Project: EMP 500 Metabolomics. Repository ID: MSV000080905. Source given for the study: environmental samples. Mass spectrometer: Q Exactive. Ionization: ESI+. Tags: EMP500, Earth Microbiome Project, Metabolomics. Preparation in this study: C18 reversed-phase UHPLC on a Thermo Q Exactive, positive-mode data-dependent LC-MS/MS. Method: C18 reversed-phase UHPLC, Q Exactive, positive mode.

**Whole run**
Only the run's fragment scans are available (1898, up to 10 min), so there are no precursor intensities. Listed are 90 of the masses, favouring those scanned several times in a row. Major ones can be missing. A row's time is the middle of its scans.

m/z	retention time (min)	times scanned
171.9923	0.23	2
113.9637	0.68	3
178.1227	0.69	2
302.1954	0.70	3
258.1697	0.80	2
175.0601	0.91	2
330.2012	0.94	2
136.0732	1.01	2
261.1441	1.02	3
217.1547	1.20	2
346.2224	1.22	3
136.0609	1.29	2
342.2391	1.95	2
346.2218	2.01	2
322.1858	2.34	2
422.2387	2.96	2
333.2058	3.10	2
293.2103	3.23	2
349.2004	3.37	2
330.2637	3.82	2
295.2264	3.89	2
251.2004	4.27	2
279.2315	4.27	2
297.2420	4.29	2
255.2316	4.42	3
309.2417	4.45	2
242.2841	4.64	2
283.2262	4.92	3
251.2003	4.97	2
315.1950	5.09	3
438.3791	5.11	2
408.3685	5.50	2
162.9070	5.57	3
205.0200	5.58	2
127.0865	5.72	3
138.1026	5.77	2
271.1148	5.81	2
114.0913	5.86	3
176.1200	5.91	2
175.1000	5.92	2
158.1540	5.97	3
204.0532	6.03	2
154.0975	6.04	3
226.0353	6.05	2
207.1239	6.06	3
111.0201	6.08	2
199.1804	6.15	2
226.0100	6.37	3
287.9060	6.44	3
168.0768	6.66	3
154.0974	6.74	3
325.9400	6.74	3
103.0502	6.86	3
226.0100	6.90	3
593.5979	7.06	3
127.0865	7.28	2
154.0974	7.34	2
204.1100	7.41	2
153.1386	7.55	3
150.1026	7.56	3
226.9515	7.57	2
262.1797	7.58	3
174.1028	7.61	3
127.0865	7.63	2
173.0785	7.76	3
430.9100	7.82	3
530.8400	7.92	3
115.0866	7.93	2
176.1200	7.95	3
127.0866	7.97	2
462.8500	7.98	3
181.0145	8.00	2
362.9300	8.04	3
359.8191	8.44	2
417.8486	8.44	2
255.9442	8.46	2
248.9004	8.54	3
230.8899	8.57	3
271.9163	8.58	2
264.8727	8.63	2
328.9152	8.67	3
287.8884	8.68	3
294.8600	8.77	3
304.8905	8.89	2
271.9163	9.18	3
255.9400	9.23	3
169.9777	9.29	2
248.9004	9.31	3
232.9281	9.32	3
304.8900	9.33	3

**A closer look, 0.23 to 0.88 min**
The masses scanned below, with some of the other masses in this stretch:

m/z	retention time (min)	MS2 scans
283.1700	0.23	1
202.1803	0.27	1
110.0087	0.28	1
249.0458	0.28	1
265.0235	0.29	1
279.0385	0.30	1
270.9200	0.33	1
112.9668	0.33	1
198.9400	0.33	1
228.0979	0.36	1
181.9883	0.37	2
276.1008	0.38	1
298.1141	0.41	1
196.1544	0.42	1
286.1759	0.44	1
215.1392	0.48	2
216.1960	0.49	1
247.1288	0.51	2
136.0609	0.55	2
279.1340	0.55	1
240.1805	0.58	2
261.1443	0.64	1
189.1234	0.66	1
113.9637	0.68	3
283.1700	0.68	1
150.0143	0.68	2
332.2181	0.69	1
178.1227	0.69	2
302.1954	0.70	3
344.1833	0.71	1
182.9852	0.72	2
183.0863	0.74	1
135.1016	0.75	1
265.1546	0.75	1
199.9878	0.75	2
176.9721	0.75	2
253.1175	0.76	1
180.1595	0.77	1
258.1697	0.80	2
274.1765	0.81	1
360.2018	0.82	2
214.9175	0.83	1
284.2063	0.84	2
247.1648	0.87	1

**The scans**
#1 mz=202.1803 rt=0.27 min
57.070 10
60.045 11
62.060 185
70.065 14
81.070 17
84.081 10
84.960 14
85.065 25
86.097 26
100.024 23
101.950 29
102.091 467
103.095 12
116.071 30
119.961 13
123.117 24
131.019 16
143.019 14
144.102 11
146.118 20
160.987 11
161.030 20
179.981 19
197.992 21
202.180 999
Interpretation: Tentative: 4-Hydroxy-1-(2-hydroxyethyl)-2,2,6,6-tetramethylpiperidine (C11H23NO2, [M+H]+), CC1(C)CC(O)CC(C)(C)N1CCO, or a close isomer.
Peak assignments:
- m/z 62.060 C2H8NO+ (loss of C9H16O)
- m/z 81.070 C6H9+
- m/z 84.081 C5H10N+ (loss of C6H14O2)
- m/z 85.065 C5H9O+ (loss of C6H15NO)
- m/z 102.091 C5H12NO+ (loss of C6H12O)
- m/z 123.117 C9H15+
- m/z 146.118 C7H16NO2+ (loss of C4H8)
- m/z 202.180 C11H24NO2+ precursor

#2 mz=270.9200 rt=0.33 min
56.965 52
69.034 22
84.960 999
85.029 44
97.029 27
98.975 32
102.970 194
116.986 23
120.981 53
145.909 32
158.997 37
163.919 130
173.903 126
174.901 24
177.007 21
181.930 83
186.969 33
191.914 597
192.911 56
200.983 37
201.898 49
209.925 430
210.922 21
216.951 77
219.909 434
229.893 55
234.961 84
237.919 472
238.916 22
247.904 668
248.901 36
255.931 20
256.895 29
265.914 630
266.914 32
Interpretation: Reads as inorganic or metal-containing ion.

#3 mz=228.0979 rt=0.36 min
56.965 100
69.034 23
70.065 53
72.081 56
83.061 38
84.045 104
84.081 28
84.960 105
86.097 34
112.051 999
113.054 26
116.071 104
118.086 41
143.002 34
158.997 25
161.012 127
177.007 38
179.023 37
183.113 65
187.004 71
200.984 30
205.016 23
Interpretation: Likely formula C9H13N3O4 ([M+H]+, ion C9H14N3O4+).
Candidates for C9H13N3O4 [M+H]+, with the chance of each:
- 0.35 Deoxycytidine, N=c1ccn(C2CC(O)C(CO)O2)c(O)n1
- 0.65 something else
Peak assignments:
- m/z 70.065 C4H8N+ (loss of C5H6N2O4)
- m/z 72.081 C4H10N+ (loss of C5H4N2O4)
- m/z 84.045 C4H6NO+ (loss of C5H8N2O3)
- m/z 112.051 C4H6N3O+ (loss of C5H8O3)
- m/z 116.071 C5H10NO2+ (loss of C4H4N2O2)
- m/z 118.086 C5H12NO2+ (loss of C4H2N2O2)

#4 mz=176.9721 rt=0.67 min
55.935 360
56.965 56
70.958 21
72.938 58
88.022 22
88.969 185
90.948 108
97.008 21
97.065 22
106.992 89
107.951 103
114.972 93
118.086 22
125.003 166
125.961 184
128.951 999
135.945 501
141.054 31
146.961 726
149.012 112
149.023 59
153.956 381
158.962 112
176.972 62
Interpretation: Reads as inorganic or metal-containing ion.

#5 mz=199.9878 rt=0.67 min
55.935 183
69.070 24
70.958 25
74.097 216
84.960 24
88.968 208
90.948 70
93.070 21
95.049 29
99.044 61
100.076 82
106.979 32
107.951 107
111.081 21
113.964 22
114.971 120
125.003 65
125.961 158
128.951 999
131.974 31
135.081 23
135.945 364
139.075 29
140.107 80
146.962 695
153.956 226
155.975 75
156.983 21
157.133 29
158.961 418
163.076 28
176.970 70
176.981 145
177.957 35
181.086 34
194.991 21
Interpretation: Reads as inorganic or metal-containing ion.

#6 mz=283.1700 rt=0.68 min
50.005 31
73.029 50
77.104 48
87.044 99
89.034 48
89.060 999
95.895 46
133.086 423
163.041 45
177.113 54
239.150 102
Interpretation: Small ions: 133.086 C6H13O3+, 89.060 C4H9O2+, 87.044 C4H7O2+. Commonly read as 133.086 (polyethylene glycol unit), 89.060 (polyethylene glycol unit), though other structures fit.

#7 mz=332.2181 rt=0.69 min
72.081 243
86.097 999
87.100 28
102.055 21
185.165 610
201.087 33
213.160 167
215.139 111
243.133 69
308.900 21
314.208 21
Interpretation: Tentatively Leu-Val-Thr, CC(C)CC(N)C(=O)NC(C(=O)NC(C(=O)O)C(C)O)C(C)C or a related isomer (C15H29N3O5, [M+H]+). Likely class: Polypeptides.
Candidates for C15H29N3O5 [M+H]+, with the chance of each:
- 0.09 Leu-Val-Thr, CC(C)CC(N)C(=O)NC(C(=O)NC(C(=O)O)C(C)O)C(C)C
- 0.05 Val-Leu-Thr, CC(C)CC(NC(=O)C(N)C(C)C)C(=O)NC(C(=O)O)C(C)O
- 0.04 Ile-Val-Thr, CCC(C)C(N)C(=O)NC(C(=O)NC(C(=O)O)C(C)O)C(C)C
- 0.82 something else
Peak assignments:
- m/z 72.081 C4H10N+
- m/z 86.097 C5H12N+
- m/z 185.165 C10H21N2O+ (loss of C5H9NO4)
- m/z 213.160 C11H21N2O2+ (loss of C4H9NO3)
- m/z 215.139 C10H19N2O3+ (loss of C5H11NO2)
- m/z 243.133 C11H19N2O4+ (loss of C4H11NO)

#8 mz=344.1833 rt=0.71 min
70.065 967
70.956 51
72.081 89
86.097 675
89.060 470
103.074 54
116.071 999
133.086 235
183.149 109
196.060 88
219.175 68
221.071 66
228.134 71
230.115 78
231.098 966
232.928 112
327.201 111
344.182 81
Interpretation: Likely formula C15H25N3O6 ([M+H]+, ion C15H26N3O6+).
Candidates for C15H25N3O6 [M+H]+, with the chance of each:
- 0.08 Leu-Asp-Pro, CC(C)CC(N)C(=O)NC(CC(=O)O)C(=O)N1CCCC1C(=O)O
- 0.06 Ile-Asp-Pro, CCC(C)C(N)C(=O)NC(CC(=O)O)C(=O)N1CCCC1C(=O)O
- 0.86 something else
Peak assignments:
- m/z 70.065 C4H8N+
- m/z 72.081 C4H10N+
- m/z 86.097 C5H12N+
- m/z 89.060 C4H9O2+
- m/z 116.071 C5H10NO2+
- m/z 133.086 C6H13O3+
- m/z 183.149 C10H19N2O+ (loss of C5H7NO5)
- m/z 196.060 C9H10NO4+ (loss of C6H16N2O2)
- m/z 228.134 C10H18N3O3+ (loss of C5H8O3)
- m/z 231.098 C9H15N2O5+ (loss of C6H11NO)
- m/z 344.182 C15H26N3O6+ precursor

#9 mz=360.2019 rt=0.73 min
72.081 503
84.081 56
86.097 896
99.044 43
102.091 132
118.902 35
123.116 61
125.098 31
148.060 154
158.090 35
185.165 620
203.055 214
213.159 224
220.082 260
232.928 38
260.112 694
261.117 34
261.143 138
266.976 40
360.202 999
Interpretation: Likely formula C17H29NO7 ([M+H]+, ion C17H30NO7+). A better scan would help confirm this.
Candidates for C17H29NO7 [M+H]+, with the chance of each:
- 0.11 CC1(C)CC(OC(=O)CC(CC(=O)O)C(=O)O)CC(C)(C)N1CCO (in silico)
- 0.89 something else
Peak assignments:
- m/z 72.081 C4H10N+
- m/z 84.081 C5H10N+
- m/z 86.097 C5H12N+
- m/z 99.044 C5H7O2+
- m/z 102.091 C5H12NO+
- m/z 123.116 C9H15+
- m/z 148.060 C5H10NO4+
- m/z 203.055 C8H11O6+ (loss of C9H19NO)
- m/z 220.082 C8H14NO6+ (loss of C9H16O)
- m/z 260.112 C11H18NO6+ (loss of C6H12O)
- m/z 360.202 C17H30NO7+ precursor

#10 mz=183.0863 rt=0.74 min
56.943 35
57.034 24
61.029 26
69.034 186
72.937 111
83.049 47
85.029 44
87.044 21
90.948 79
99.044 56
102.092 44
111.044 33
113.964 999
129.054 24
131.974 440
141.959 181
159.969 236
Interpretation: The ion is C6H15O6+. Much of the strong signal is not assigned to this ion.

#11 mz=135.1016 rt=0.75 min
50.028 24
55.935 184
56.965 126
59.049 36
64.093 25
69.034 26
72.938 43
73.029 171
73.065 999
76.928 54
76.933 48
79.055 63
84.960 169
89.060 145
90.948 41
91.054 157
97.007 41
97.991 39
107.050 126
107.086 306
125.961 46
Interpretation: Tentatively 2-(2-Ethoxyethoxy)ethanol, CCOCCOCCO (C6H14O3, [M+H]+). Likely class: Organooxygen compounds.
Candidates for C6H14O3 [M+H]+, with the chance of each:
- 0.61 2-(2-Ethoxyethoxy)ethanol, CCOCCOCCO
- 0.39 something else
Peak assignments:
- m/z 73.029 C3H5O2+
- m/z 73.065 C4H9O+ (loss of C2H6O2)
- m/z 89.060 C4H9O2+ (loss of C2H6O)

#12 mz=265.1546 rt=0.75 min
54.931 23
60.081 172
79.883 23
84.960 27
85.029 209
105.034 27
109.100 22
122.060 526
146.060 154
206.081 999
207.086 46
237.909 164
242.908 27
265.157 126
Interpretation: Ion formula probably C14H21N2O3+.
Candidates for C14H21N2O3 [M]+, with the chance of each:
- 0.11 [(2R)-2-benzamido-3-carboxypropyl]-trimethylazanium, C[N+](C)(C)CC(CC(=O)O)NC(=O)c1ccccc1
- 0.89 something else
Peak assignments:
- m/z 60.081 C3H10N+
- m/z 85.029 C4H5O2+ (loss of C10H16N2O)
- m/z 122.060 C7H8NO+ (loss of C7H13NO2)
- m/z 146.060 C9H8NO+ (loss of C5H13NO2)
- m/z 206.081 C11H12NO3+ (loss of C3H9N)
- m/z 265.157 C14H21N2O3+ precursor

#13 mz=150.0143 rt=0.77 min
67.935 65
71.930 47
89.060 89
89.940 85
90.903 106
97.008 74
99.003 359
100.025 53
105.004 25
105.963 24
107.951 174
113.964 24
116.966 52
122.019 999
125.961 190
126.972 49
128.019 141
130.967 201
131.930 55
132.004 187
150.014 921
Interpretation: Reads as inorganic or metal-containing ion. A better scan would help confirm this.

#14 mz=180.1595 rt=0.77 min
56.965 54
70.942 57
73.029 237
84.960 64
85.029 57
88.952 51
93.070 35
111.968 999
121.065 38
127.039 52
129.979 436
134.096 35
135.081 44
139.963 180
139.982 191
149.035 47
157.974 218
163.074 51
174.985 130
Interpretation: Reads as inorganic or metal-containing ion.

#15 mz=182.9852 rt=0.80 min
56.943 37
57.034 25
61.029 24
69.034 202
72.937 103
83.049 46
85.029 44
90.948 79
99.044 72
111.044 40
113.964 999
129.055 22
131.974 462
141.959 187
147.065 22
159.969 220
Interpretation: Reads as inorganic or metal-containing ion.

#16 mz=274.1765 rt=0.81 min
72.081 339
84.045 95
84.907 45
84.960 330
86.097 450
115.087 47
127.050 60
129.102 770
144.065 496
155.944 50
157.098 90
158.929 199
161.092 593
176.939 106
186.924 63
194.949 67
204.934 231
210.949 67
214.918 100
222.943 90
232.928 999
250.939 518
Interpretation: Likely formula C12H23N3O4 ([M+H]+, ion C12H24N3O4+). A better scan would help confirm this.
Candidates for C12H23N3O4 [M+H]+, with the chance of each:
- 0.29 Gly-Val-Val, CC(C)C(NC(=O)C(NC(=O)CN)C(C)C)C(=O)O
- 0.04 Val-Gly-Val, CC(C)C(N)C(=O)NCC(=O)NC(C(=O)O)C(C)C
- 0.67 something else
Peak assignments:
- m/z 72.081 C4H10N+
- m/z 84.045 C4H6NO+ (loss of C8H18N2O3)
- m/z 86.097 C5H12N+ (loss of C7H12N2O4)
- m/z 115.087 C5H11N2O+ (loss of C7H13NO3)
- m/z 127.050 C5H7N2O2+ (loss of C7H17NO2)
- m/z 129.102 C6H13N2O+ (loss of C6H11NO3)
- m/z 144.065 C6H10NO3+ (loss of C6H14N2O)
- m/z 157.098 C7H13N2O2+ (loss of C5H11NO2)
- m/z 161.092 C6H13N2O3+ (loss of C6H11NO)

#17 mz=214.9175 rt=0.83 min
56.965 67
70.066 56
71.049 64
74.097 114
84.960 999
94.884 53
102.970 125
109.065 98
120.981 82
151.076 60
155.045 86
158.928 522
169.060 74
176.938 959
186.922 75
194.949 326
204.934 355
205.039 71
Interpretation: Reads as inorganic or metal-containing ion.

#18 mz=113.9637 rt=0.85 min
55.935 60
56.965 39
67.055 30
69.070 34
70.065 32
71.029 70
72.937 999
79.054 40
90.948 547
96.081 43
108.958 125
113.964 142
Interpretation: Reads as iron adduct ion (FeC2H4NO+).

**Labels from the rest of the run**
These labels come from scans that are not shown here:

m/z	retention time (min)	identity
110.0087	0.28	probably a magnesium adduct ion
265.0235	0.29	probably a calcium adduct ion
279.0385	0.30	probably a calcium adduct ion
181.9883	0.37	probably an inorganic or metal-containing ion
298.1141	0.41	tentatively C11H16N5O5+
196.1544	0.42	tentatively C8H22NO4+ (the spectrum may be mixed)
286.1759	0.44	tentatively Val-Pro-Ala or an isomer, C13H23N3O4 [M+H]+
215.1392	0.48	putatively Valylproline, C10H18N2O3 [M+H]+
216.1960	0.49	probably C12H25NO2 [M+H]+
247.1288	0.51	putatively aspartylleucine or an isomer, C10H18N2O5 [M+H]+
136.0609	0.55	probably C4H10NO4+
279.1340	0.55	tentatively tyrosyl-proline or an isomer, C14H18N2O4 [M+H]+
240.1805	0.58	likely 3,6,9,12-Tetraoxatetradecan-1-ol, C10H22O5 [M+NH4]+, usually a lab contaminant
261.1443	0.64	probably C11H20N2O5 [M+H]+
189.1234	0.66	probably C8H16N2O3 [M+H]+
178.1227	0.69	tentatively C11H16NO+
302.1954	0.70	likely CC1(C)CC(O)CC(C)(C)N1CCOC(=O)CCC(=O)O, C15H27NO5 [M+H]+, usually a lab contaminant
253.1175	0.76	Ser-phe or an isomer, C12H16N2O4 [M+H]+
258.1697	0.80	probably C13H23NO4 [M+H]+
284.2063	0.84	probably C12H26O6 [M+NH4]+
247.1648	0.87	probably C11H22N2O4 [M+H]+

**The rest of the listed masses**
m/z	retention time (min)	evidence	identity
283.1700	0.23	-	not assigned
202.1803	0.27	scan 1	tentatively 4-Hydroxy-1-(2-hydroxyethyl)-2,2,6,6-tetramethylpiperidine or an isomer, C11H23NO2 [M+H]+, usually a lab contaminant
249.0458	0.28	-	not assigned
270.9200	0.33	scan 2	probably an inorganic or metal-containing ion
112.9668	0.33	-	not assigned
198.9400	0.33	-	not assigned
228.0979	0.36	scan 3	probably C9H13N3O4 [M+H]+
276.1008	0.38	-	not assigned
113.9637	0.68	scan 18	probably an iron adduct ion
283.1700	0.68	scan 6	not assigned
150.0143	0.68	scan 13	probably an inorganic or metal-containing ion
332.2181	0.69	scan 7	tentatively Leu-Val-Thr or an isomer, C15H29N3O5 [M+H]+
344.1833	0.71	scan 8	probably C15H25N3O6 [M+H]+
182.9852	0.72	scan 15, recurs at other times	probably an inorganic or metal-containing ion (perhaps background, or a peak's tail)
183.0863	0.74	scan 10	probably C6H15O6+ (the spectrum may be mixed)
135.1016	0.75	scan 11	tentatively 2-(2-Ethoxyethoxy)ethanol, C6H14O3 [M+H]+, usually a lab contaminant
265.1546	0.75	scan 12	tentatively C14H21N2O3+
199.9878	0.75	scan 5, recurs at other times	probably an inorganic or metal-containing ion (perhaps background, or a peak's tail)
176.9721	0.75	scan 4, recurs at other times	probably an inorganic or metal-containing ion (perhaps background, or a peak's tail)
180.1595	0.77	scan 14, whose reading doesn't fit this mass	not assigned
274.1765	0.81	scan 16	probably C12H23N3O4 [M+H]+
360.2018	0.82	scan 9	probably C17H29NO7 [M+H]+
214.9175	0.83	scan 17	probably an inorganic or metal-containing ion